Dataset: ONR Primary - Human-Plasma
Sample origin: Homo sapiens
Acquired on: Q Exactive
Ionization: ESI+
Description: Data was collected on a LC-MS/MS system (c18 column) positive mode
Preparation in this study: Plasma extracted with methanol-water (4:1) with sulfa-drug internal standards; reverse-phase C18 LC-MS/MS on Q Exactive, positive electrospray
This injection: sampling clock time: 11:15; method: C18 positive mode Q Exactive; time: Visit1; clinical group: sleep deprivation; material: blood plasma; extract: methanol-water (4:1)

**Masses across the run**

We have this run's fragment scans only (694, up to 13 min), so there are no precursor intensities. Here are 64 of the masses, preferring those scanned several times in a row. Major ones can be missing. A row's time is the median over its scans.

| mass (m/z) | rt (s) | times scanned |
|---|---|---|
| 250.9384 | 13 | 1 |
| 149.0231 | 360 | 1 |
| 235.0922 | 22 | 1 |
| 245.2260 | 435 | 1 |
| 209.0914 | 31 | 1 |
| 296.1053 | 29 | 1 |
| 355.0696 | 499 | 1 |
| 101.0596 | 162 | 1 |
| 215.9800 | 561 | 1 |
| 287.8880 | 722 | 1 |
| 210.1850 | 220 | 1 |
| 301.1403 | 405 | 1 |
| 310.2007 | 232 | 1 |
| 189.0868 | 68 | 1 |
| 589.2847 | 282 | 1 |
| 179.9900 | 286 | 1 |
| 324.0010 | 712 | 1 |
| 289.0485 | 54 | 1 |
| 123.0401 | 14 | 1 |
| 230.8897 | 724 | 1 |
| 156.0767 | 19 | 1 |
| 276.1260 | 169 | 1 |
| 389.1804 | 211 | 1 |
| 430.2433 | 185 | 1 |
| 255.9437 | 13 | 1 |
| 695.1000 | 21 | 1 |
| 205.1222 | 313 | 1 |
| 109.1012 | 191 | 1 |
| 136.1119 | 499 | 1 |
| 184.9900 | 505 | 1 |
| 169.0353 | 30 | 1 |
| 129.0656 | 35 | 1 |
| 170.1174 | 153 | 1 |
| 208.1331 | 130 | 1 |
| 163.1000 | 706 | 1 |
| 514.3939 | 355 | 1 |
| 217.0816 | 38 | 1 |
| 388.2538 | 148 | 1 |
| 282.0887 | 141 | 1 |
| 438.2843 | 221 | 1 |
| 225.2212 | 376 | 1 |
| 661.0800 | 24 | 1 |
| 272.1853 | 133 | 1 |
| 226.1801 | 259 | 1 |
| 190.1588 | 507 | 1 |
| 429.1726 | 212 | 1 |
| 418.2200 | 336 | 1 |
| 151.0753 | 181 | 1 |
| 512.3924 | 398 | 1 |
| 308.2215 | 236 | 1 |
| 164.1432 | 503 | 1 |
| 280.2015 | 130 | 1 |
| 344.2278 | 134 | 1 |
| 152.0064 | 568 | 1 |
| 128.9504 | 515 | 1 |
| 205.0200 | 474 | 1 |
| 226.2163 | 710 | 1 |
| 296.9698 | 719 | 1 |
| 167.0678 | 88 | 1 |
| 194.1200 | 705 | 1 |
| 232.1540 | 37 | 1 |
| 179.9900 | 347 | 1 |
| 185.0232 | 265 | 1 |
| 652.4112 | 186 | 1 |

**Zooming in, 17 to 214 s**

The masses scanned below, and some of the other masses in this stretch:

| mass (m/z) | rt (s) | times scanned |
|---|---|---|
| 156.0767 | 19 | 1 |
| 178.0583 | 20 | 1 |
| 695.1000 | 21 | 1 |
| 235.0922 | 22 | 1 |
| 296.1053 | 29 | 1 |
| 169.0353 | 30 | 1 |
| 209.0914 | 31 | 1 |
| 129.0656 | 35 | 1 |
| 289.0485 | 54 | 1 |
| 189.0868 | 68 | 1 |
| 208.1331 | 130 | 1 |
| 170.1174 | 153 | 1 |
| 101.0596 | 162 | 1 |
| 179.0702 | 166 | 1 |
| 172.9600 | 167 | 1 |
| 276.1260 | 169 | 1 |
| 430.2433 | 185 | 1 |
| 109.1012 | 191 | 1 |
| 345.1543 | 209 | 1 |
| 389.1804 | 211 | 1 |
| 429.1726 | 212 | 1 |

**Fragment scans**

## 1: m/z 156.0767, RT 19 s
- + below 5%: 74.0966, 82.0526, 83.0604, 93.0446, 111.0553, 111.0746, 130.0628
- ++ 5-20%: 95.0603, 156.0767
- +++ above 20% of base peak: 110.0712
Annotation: histidine, C6H9N3O2, [M+H]+, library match (level 2). SMILES NC(Cc1cnc[nH]1)C(=O)O. Compound class: Carboxylic acids and derivatives.
Annotated peaks: 156.0767: C6H10N3O2+ precursor; 110.0712: C5H8N3+ histidine immonium; 95.0603: C5H7N2+ loss of CH3NO2; 93.0446: C5H5N2+ loss of CH5NO2; 83.0604: C4H7N2+ (piece *Cc1cnc[nH]1)

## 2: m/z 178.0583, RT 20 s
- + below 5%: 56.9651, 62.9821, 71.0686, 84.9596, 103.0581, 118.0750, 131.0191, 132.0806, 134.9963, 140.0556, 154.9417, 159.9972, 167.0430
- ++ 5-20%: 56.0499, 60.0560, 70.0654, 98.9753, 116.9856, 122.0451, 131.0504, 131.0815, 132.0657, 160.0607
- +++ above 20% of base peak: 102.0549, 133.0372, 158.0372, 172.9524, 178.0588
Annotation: Appears at about the same time as scan 1, and together they fit one molecule, C6H9N3O2, as [M+H]+ there and [M+Na]+ here. C6H9N3O2, seen as [M+Na]+; assigned to histidine, NC(Cc1c[nH]cn1)C(=O)O. (p = 0.94). Likely class: Carboxylic acids and derivatives.
Annotated peaks: 178.0588: C6H9N3NaO2+ precursor; 133.0372: C5H6N2NaO+ loss of CH3NO; 102.0549: C4H8NO2+ loss of C2HN2Na; 70.0654: C4H8N+ loss of C2HN2NaO2; 56.0499: C3H6N+ loss of C3H3N2NaO2
Structure candidates for C6H9N3O2 [M+Na]+, most likely first: histidine, NC(Cc1c[nH]cn1)C(=O)O, p=0.94; none of these, p=0.06

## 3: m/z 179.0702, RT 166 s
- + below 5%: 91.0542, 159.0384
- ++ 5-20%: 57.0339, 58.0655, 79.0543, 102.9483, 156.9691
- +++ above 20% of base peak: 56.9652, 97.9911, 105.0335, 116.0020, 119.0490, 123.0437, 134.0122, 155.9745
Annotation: Best ion formula, uncertain: C10H11O3+. The call may need more than this one scan.

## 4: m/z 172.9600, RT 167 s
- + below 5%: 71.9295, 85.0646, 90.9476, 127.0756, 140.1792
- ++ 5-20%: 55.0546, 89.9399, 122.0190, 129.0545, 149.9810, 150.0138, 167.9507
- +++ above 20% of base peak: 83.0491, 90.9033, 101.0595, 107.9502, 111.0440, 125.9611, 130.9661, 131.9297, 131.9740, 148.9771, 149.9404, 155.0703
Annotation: Likely inorganic or metal-containing ion. A better scan would help confirm this. (p = 0.78)

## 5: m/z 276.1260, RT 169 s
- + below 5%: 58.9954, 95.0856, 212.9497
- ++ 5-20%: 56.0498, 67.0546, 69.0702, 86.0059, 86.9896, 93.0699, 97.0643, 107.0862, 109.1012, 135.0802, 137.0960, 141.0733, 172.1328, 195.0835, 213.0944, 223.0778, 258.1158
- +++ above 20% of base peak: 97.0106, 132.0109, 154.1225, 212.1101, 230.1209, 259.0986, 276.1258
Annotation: Tentatively 2-(7-carboxyheptyl)-1,3-thiazolidine-4-carboxylic acid, O=C(O)CCCCCCCC1NC(C(=O)O)CS1 (C12H21NO4S, [M+H]+). (p = 0.67). Likely class: Carboxylic acids and derivatives.
Annotated peaks: 276.1258: C12H22NO4S+ precursor; 258.1158: C12H20NO3S+ loss of H2O; 230.1209: C11H20NO2S+ loss of CH2O2; 223.0778: C12H15O2S+ loss of 2 H2O + NH3; 213.0944: C11H17O2S+ loss of CH5NO2; 212.1101: C11H18NOS+ loss of CH2O2 + H2O; 195.0835: C11H15OS+; 172.1328: C9H18NO2+ loss of C3H4O2S; 154.1225: C9H16NO+ loss of C3H6O3S; 141.0733: C8H13S+ loss of C4H9NO4; 137.0960: C9H13O+ loss of C3H9NO3S; 135.0802: C9H11O+; 132.0109: C4H6NO2S+ loss of C8H16O2; 109.1012: C8H13+ loss of C4H9NO4S; 107.0862: C8H11+ loss of C4H11NO4S; 97.0643: C6H9O+ loss of C6H13NO3S; 97.0106: C5H5S+ loss of C7H17NO4; 95.0856: C7H11+ loss of C5H11NO4S; 93.0699: C7H9+ loss of C5H13NO4S; 86.9896: C3H3OS+ loss of C9H19NO3; 86.0059: C3H4NS+ loss of C9H18O4; 69.0702: C5H9+; 67.0546: C5H7+; 58.9954: C2H3S+; 56.0498: C3H6N+
Structure candidates for C12H21NO4S [M+H]+, most likely first: 2-(7-carboxyheptyl)-1,3-thiazolidine-4-carboxylic acid, O=C(O)CCCCCCCC1NC(C(=O)O)CS1, p=0.67; none of these, p=0.33

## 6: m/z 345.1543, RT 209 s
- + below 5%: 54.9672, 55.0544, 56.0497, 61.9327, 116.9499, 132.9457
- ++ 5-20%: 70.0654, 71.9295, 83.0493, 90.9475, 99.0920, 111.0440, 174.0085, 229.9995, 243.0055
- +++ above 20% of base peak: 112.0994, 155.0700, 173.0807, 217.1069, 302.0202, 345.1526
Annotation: Possibly a dimer of the ion at 173.0807. Small ions: 173.0807 C8H13O4+, 155.0700 C8H11O3+, 111.0440 C6H7O2+, 99.0920 C5H11N2+, 83.0493 C5H7O+, 70.0654 C4H8N+. Commonly read as 70.0654 (proline immonium), though other structures fit. Formula: undetermined. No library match.

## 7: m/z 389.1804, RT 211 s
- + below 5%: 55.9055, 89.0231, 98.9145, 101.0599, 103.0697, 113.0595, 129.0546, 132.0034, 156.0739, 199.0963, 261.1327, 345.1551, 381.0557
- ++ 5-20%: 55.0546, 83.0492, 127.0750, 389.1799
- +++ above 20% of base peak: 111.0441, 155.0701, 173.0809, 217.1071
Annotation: Tentatively 1,4,7,14,17-pentaoxacyclotricosane-8,13,18,23-tetrone, O=C1CCCCC(=O)OCCOC(=O)CCCCC(=O)OCCOCCO1 (C18H28O9, [M+H]+). (p = 0.64).
Annotated peaks: 389.1799: C18H29O9+ precursor; 217.1071: C10H17O5+ loss of C8H12O4; 173.0809: C8H13O4+; 155.0701: C8H11O3+; 129.0546: C6H9O3+; 127.0750: C7H11O2+; 111.0441: C6H7O2+; 83.0492: C5H7O+; 55.0546: C4H7+
Structure candidates for C18H28O9 [M+H]+, most likely first: 1,4,7,14,17-pentaoxacyclotricosane-8,13,18,23-tetrone, O=C1CCCCC(=O)OCCOC(=O)CCCCC(=O)OCCOCCO1, p=0.64; none of these, p=0.36

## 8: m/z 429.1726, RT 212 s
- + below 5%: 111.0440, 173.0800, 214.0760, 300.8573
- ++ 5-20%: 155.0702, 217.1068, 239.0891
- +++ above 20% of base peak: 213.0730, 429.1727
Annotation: Tentative formulas, best first: C18H30NaO10+, score 0.77. The first would be C18H30O10 as [M+Na]+. If C18H30NaO10+: fragment formulas: 239.0891 C10H16NaO5+, 217.1068 C10H17O5+, 213.0730 C8H14NaO5+, 155.0702 C8H11O3+. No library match.

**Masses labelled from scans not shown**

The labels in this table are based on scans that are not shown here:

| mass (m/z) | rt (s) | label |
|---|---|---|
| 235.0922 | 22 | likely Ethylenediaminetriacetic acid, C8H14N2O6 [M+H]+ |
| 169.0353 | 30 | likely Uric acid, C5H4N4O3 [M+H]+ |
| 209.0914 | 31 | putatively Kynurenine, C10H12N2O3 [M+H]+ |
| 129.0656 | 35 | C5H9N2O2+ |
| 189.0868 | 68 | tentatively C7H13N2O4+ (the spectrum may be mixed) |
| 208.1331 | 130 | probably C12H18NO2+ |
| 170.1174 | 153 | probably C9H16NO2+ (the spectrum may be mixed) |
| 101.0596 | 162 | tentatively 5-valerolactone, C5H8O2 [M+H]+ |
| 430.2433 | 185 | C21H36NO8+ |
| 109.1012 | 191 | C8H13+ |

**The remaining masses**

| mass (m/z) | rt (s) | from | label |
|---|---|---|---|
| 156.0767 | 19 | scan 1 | putatively histidine, C6H9N3O2 [M+H]+ |
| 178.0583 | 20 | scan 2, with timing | probably [M+Na]+ of the molecule that gives 156.0767 (putatively histidine) |
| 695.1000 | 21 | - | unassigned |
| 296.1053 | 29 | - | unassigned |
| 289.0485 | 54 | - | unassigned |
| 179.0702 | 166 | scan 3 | tentatively C10H11O3+ |
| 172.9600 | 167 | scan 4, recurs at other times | probably an inorganic or metal-containing ion (perhaps background, or a peak's tail) |
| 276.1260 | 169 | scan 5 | tentatively 2-(7-carboxyheptyl)-1,3-thiazolidine-4-carboxylic acid, C12H21NO4S [M+H]+ |
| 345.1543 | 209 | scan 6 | unassigned |
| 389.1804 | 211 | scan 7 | tentatively 1,4,7,14,17-pentaoxacyclotricosane-8,13,18,23-tetrone, C18H28O9 [M+H]+, usually a lab contaminant |
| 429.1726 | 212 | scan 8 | unassigned |

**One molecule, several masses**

- At 19 s, 2 masses probably come from one molecule, putatively histidine (C6H9N3O2): 156.0767 [M+H]+ and 178.0583 [M+Na]+.